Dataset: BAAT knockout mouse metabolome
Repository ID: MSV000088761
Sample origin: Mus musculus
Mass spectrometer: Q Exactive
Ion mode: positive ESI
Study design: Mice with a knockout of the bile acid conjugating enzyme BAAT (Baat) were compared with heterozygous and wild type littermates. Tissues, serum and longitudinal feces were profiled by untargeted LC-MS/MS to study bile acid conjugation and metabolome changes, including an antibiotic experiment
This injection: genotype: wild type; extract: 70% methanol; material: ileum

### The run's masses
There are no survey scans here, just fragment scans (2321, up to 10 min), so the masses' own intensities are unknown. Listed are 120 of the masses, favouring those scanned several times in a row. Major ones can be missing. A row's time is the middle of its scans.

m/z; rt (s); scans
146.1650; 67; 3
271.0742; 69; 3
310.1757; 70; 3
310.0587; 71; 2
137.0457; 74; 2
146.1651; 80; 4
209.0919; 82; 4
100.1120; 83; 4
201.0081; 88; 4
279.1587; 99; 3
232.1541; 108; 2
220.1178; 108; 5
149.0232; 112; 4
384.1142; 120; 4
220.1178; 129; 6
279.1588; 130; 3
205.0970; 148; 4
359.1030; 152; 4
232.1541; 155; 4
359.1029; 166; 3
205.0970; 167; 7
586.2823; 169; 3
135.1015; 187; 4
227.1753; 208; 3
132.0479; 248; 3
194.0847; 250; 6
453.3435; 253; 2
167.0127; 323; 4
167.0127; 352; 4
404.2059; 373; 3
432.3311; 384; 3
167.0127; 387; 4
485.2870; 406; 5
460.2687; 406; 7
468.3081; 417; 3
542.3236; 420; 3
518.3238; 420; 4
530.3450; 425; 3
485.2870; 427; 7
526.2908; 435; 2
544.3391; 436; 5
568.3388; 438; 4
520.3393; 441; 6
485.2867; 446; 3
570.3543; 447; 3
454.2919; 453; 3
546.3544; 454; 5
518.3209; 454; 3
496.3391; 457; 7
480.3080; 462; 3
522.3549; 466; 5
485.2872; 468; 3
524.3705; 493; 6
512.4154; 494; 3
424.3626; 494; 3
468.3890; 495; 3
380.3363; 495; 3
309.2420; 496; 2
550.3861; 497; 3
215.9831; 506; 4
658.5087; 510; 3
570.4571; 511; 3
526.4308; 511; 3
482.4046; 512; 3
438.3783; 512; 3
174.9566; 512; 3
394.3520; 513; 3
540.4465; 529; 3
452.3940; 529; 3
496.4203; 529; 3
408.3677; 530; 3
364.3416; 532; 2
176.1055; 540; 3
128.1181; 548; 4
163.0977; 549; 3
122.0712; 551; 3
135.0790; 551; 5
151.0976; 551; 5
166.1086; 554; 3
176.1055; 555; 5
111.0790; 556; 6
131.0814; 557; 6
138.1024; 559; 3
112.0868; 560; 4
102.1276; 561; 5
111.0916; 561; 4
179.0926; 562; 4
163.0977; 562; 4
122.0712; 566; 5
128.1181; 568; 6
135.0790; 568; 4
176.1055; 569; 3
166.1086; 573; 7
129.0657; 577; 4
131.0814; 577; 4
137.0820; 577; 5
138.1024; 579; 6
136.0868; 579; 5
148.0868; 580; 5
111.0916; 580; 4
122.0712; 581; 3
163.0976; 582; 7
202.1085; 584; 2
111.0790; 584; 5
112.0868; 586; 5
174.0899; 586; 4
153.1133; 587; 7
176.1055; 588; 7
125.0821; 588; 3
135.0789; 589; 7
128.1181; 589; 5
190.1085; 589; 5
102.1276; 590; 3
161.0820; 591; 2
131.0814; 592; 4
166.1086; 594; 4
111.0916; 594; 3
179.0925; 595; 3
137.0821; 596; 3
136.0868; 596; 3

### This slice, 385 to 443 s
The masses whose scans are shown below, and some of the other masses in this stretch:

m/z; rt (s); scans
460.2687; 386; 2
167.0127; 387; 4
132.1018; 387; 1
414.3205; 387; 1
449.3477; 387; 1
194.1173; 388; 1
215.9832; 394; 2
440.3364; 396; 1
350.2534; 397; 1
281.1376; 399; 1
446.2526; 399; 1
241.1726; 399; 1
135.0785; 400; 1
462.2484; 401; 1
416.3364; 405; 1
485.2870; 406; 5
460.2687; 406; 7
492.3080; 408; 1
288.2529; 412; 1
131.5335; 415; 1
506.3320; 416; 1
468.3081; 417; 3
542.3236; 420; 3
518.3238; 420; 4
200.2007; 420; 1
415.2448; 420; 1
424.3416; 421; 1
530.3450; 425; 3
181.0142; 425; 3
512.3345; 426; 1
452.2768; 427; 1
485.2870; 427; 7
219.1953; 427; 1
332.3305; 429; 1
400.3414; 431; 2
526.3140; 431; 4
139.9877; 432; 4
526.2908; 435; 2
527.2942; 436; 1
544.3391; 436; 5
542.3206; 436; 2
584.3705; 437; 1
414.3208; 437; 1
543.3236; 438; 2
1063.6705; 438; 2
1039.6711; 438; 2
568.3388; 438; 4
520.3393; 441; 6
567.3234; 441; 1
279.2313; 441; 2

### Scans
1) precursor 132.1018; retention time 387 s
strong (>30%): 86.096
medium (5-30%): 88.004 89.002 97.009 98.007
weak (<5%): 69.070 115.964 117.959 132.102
Likely formula C6H13NO2 ([M+H]+, ion C6H14NO2+). Estimated probability 1.00.
Peaks:
- 132.102 = C6H14NO2+ precursor
- 86.096 = C5H12N+ loss of CH2O2
- 69.070 = C5H9+ loss of CH5NO2
Chance of each structure for C6H13NO2 [M+H]+:
- Leucine, CC(C)CC(N)C(=O)O (0.13)
- Isoleucine, CCC(C)C(N)C(=O)O (0.06)
- Norleucine, CCCCC(N)C(=O)O (0.04)
- none of these (0.77)

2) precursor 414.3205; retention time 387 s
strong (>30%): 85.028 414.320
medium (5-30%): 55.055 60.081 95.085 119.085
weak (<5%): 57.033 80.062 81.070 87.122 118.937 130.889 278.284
CAR 16:1;O, C23H43NO5, [M+H]+; acylcarnitine by its class-specific fragments.
Peaks:
- 414.320 = C23H44NO5+ precursor
- 119.085 = C9H11+
- 95.085 = C7H11+
- 85.028 = C4H5O2+
- 81.070 = C6H9+
- 60.081 = C3H10N+
- 55.055 = C4H7+

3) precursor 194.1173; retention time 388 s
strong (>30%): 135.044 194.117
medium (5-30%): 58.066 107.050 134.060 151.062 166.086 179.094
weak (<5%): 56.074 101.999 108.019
Ion formula C11H16NO2+; adduct and structure open. Estimated probability 1.00.
Peaks:
- 194.117 = C11H16NO2+ precursor
- 179.094 = C10H13NO2+•
- 166.086 = C9H12NO2+ loss of C2H4
- 151.062 = C8H9NO2+•
- 135.044 = C8H7O2+ loss of C3H9N
- 134.060 = C8H8NO+ loss of C3H8O
- 107.050 = C7H7O+ loss of C4H9NO
- 58.066 = C3H8N+
Chance of each structure:
- Ethyl 4-(dimethylamino)benzoate, CCOC(=O)c1ccc(N(C)C)cc1 as [M+H]+ (0.23)
- 2-ethoxy-4-[1-hydroxy-2-(methylamino)ethyl]phenol, CCOc1cc(C(O)CNC)ccc1O as [M+H-H2O]+ (0.07)
- none of these (0.70)

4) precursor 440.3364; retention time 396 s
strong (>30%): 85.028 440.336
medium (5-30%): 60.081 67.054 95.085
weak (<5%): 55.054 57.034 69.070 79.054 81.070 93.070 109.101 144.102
acylcarnitine; CAR 18:2;O; C25H45NO5; [M+H]+.
Peaks:
- 440.336 = C25H46NO5+ precursor
- 144.102 = C7H14NO2+
- 95.085 = C7H11+
- 85.028 = C4H5O2+
- 81.070 = C6H9+
- 67.054 = C5H7+
- 60.081 = C3H10N+

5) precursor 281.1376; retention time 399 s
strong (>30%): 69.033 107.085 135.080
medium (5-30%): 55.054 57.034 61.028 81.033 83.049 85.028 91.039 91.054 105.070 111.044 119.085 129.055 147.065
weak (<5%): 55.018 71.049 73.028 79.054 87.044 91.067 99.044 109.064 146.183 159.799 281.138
Ion formula C15H21O5+; adduct and structure open. Estimated probability 1.00.
Peaks:
- 281.138 = C15H21O5+ precursor
- 147.065 = C6H11O4+
- 135.080 = C9H11O+
- 129.055 = C6H9O3+
- 119.085 = C9H11+
- 111.044 = C6H7O2+
- 109.064 = C7H9O+
- 107.085 = C8H11+
- 105.070 = C8H9+
- 91.054 = C7H7+
- 91.039 = C3H7O3+
- 85.028 = C4H5O2+
- 83.049 = C5H7O+
- 81.033 = C5H5O+
- 69.033 = C4H5O+
- 61.028 = C2H5O2+
- 57.034 = C3H5O+
- 55.054 = C4H7+
Chance of each structure for C15H22O6 [M+H-H2O]+:
- Cc1ccc(C2OC(CO)C(O)C(C(O)CO)O2)cc1C (0.27)
- Cc1ccc(C2OCC(O)C(C(O)C(O)CO)O2)cc1C (0.09)
- Cc1ccc(C2OCC(O)C(C(O)C(O)CO)O2)c(C)c1 (0.07)
- none of these (0.57)

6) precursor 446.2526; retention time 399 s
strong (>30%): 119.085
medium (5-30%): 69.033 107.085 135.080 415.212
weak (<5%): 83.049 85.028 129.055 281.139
Likely formula C25H32O6 ([M+NH4]+, ion C25H36NO6+). Estimated probability 0.90.
Peaks:
- 415.212 = C24H31O6+ loss of CH5N
- 135.080 = C9H11O+
- 119.085 = C9H11+
- 107.085 = C8H11+
- 69.033 = C4H5O+
Chance of each structure for C25H32O6 [M+NH4]+:
- Cc1ccc(C2OC(C(O)CO)C3OC(c4ccc(C)c(C)c4)OC(C)C3O2)cc1C (0.13)
- Cc1ccc(C2OC3COC(c4ccc(C(C)C)cc4)OC3C(C(O)CO)O2)cc1C (0.09)
- Cc1ccc(C2OCC3OC(c4ccc(C(C)C)cc4)OC(C(O)CO)C3O2)cc1C (0.05)
- none of these (0.73)

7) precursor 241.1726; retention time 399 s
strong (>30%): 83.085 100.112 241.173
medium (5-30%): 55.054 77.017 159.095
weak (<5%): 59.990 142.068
Neutral formula C13H24N2S ([M+H]+); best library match N,N'-Dicyclohexylthiourea, SMILES S=C(NC1CCCCC1)NC1CCCCC1.
Peaks:
- 241.173 = C13H25N2S+ precursor
- 159.095 = C7H15N2S+ (piece *NC(=S)NC1CCCCC1)
- 142.068 = C7H12NS+ (piece *C(=S)NC1CCCCC1)
- 100.112 = C6H14N+ (piece *NC1CCCCC1)
- 83.085 = C6H11+ (piece *C1CCCCC1)
- 59.990 = CH2NS+
- 55.054 = C4H7+

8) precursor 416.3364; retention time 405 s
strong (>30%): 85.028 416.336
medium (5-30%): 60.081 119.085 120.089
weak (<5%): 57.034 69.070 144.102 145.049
Lipid: CAR 16:0;O (C23H45NO5, [M+H]+).
Peaks:
- 416.336 = C23H46NO5+ precursor
- 119.085 = C9H11+
- 85.028 = C4H5O2+
- 60.081 = C3H10N+

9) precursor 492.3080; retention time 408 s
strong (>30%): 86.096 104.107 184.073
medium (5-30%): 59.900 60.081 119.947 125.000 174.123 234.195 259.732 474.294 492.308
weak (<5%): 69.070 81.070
LPC 16:2, C24H46NO7P, [M+H]+; lysophosphatidylcholine by its class-specific fragments.
Peaks:
- 492.308 = C24H47NO7P+ precursor
- 184.073 = C5H15NO4P+
- 125.000 = C2H6O4P+
- 104.107 = C5H14NO+
- 86.096 = C5H12N+
- 81.070 = C6H9+
- 69.070 = C5H9+
- 60.081 = C3H10N+

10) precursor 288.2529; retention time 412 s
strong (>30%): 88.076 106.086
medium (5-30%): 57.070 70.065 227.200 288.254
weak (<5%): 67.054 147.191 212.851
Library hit: Lauryl diethanolamide; C16H33NO3; [M+H]+; CCCCCCCCCCCC(=O)N(CCO)CCO. Chain, branch and double-bond positions are not determined.
Peaks:
- 288.254 = C16H34NO3+ precursor
- 227.200 = C14H27O2+ loss of C2H7NO
- 106.086 = C4H12NO2+
- 88.076 = C4H10NO+
- 70.065 = C4H8N+
- 67.054 = C5H7+
- 57.070 = C4H9+

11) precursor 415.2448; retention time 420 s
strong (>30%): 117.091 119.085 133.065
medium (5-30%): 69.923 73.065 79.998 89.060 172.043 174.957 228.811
Formula candidates: C18H40O8P+ 0.65; C23H36NaO5+ 0.12. The first would be C18H39O8P as [M+H]+. Under C18H40O8P+: assigned ions: 133.065 C9H9O+, 119.085 C9H11+, 117.091 C6H13O2+, 89.060 C4H9O2+, 73.065 C4H9O+. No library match.

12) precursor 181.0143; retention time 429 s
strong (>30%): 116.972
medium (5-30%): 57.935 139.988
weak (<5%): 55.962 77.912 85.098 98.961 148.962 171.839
Reads as inorganic or metal-containing ion. Estimated probability 0.80.

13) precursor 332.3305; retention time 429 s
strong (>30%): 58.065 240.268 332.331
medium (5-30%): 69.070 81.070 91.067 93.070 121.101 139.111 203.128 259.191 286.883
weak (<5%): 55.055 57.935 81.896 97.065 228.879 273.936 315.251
Likely Benzyl-dimethyl-tetradecylammonium, CCCCCCCCCCCCCC[N+](C)(C)Cc1ccccc1 or a close isomer (C23H42N, [M]+). Estimated probability 0.85. Class: Benzene and substituted derivatives.
Peaks:
- 332.331 = C23H42N+ precursor
- 240.268 = C16H34N+ loss of C7H8
- 121.101 = C9H13+
- 93.070 = C7H9+
- 81.070 = C6H9+
- 69.070 = C5H9+
- 58.065 = C3H8N+
- 55.055 = C4H7+

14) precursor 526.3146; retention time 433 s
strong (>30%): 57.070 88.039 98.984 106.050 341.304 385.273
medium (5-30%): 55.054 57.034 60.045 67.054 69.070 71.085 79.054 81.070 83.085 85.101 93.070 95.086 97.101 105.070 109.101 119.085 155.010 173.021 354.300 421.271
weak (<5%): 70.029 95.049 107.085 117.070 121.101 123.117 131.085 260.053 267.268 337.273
Tentatively the lipid LPS 18:0 (C24H48NO9P, [M+H]+). Estimated probability 0.68.
Peaks:
- 421.271 = C21H42O6P+
- 354.300 = C21H40NO3+
- 341.304 = C21H41O3+
- 267.268 = C18H35O+
- 173.021 = C3H10O6P+
- 155.010 = C3H8O5P+
- 119.085 = C9H11+
- 117.070 = C9H9+
- 109.101 = C8H13+
- 106.050 = C3H8NO3+
- 105.070 = C8H9+
- 98.984 = H4O4P+
- 97.101 = C7H13+
- 95.086 = C7H11+
- 93.070 = C7H9+
- 88.039 = C3H6NO2+
- 85.101 = C6H13+
- 83.085 = C6H11+
- 81.070 = C6H9+
- 79.054 = C6H7+
- 71.085 = C5H11+
- 69.070 = C5H9+
- 67.054 = C5H7+
- 60.045 = C2H6NO+
- 57.070 = C4H9+
- 57.034 = C3H5O+
- 55.054 = C4H7+

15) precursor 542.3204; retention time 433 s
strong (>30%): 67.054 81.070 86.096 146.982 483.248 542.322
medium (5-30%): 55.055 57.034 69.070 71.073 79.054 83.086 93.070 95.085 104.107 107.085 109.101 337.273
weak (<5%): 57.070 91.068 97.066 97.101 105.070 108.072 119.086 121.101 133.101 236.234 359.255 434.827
Probably LPC 18:2, C26H50NO7P, as [M+Na]+. Estimated probability 0.85.
Peaks:
- 542.322 = C26H50NNaO7P+ precursor
- 483.248 = C23H41NaO7P+ loss of C3H9N
- 359.255 = C21H36NaO3+
- 337.273 = C21H37O3+
- 146.982 = C2H5NaO4P+
- 133.101 = C10H13+
- 121.101 = C9H13+
- 109.101 = C8H13+
- 107.085 = C8H11+
- 104.107 = C5H14NO+
- 95.085 = C7H11+
- 93.070 = C7H9+
- 86.096 = C5H12N+
- 83.086 = C6H11+
- 81.070 = C6H9+
- 79.054 = C6H7+
- 69.070 = C5H9+
- 67.054 = C5H7+
- 57.034 = C3H5O+
- 55.055 = C4H7+

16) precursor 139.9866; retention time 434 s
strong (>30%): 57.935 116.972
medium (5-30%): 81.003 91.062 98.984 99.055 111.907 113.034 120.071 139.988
Formula: undetermined. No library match.

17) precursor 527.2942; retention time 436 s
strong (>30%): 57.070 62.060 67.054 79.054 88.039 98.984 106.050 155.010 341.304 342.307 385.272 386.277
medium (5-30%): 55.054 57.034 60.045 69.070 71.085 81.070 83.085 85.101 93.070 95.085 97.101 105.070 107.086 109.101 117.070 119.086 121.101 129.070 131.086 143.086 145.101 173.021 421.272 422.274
Tentatively the lipid LPE 22:6 (C27H44NO7P, [M+H]+). The selected precursor is its M+1 isotope peak. Estimated probability 0.64.

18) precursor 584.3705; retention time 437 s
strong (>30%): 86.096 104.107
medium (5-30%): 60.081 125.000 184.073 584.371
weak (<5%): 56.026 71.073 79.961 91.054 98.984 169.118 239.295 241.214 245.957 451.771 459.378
Best ion formula, uncertain: C31H55NO7P+. Estimated probability 0.78. Class: Glycerophospholipids.
Peaks:
- 584.371 = C31H55NO7P+ precursor
- 184.073 = C5H15NO4P+
- 125.000 = C2H6O4P+
- 104.107 = C5H14NO+
- 86.096 = C5H12N+
- 60.081 = C3H10N+

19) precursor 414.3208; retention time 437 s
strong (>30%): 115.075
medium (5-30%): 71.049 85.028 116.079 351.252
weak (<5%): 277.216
Best ion formula, uncertain: C23H44NO5+. Estimated probability 0.60.
Peaks:
- 351.252 = C21H35O4+
- 115.075 = C6H11O2+
- 85.028 = C4H5O2+
- 71.049 = C4H7O+

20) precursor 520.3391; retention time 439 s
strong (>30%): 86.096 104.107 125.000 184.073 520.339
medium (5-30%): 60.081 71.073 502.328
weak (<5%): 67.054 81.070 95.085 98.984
Comes out with scan 15, and the two masses fit one molecule, C26H50NO7P, as [M+Na]+ there and [M+H]+ here. LPC 18:2, C26H50NO7P, [M+H]+; lysophosphatidylcholine by its class-specific fragments.
Peaks:
- 520.339 = C26H51NO7P+ precursor
- 502.328 = C26H49NO6P+ loss of H2O
- 184.073 = C5H15NO4P+
- 125.000 = C2H6O4P+
- 104.107 = C5H14NO+
- 86.096 = C5H12N+
- 60.081 = C3H10N+

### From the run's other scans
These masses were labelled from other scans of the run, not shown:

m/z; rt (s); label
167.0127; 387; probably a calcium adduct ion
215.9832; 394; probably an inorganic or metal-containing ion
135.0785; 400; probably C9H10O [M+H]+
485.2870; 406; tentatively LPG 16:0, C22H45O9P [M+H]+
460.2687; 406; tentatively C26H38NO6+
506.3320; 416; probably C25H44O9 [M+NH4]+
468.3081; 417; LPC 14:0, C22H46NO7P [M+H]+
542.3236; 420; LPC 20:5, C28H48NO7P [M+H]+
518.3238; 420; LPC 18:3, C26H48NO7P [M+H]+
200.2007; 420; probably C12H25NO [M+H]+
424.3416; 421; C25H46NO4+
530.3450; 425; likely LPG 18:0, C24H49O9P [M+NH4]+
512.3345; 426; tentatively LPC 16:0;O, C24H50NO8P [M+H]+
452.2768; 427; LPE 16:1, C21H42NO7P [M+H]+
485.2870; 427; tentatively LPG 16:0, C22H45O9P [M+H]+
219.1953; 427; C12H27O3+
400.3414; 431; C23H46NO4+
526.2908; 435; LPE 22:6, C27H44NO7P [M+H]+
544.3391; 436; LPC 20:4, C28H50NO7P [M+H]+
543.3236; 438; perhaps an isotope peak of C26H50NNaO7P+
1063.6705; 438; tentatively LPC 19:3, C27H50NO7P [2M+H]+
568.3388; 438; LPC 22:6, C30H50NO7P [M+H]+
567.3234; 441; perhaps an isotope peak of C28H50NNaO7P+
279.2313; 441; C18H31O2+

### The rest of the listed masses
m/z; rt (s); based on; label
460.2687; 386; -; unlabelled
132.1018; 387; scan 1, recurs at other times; probably C6H13NO2 [M+H]+ (perhaps background, or a peak's tail)
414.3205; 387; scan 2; CAR 16:1;O, C23H43NO5 [M+H]+
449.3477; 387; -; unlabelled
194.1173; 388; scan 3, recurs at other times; C11H16NO2+ (perhaps background, or a peak's tail)
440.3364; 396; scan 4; CAR 18:2;O, C25H45NO5 [M+H]+
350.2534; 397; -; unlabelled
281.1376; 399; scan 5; C15H21O5+
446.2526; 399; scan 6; probably C25H32O6 [M+NH4]+
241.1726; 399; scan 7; putatively N,N'-Dicyclohexylthiourea, C13H24N2S [M+H]+, usually a lab contaminant
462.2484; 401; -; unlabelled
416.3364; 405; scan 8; CAR 16:0;O, C23H45NO5 [M+H]+
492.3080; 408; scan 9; LPC 16:2, C24H46NO7P [M+H]+
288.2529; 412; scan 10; putatively Lauryl diethanolamide or an isomer, C16H33NO3 [M+H]+, usually a lab contaminant
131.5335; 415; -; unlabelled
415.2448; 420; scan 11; unlabelled
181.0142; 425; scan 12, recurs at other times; probably an inorganic or metal-containing ion (perhaps background, or a peak's tail)
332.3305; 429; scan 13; likely Benzyl-dimethyl-tetradecylammonium or an isomer, C23H42N [M]+, usually a lab contaminant
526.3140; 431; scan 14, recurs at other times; tentatively LPS 18:0, C24H48NO9P [M+H]+ (perhaps background, or a peak's tail)
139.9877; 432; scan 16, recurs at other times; unlabelled (perhaps background, or a peak's tail)
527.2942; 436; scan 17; perhaps an isotope peak of C27H45NO7P+
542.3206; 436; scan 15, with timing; probably [M+Na]+ of the molecule that gives 520.3393 (LPC 18:2)
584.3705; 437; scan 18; tentatively C31H55NO7P+
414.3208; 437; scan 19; tentatively C23H44NO5+
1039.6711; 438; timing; probably [2M+H]+ of the molecule that gives 520.3393 (LPC 18:2)
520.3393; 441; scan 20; LPC 18:2, C26H50NO7P [M+H]+

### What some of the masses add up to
- At 441 s, 3 masses probably come from one molecule, LPC 18:2 (C26H50NO7P): 520.3393 [M+H]+, 542.3206 [M+Na]+ and 1039.6711 [2M+H]+.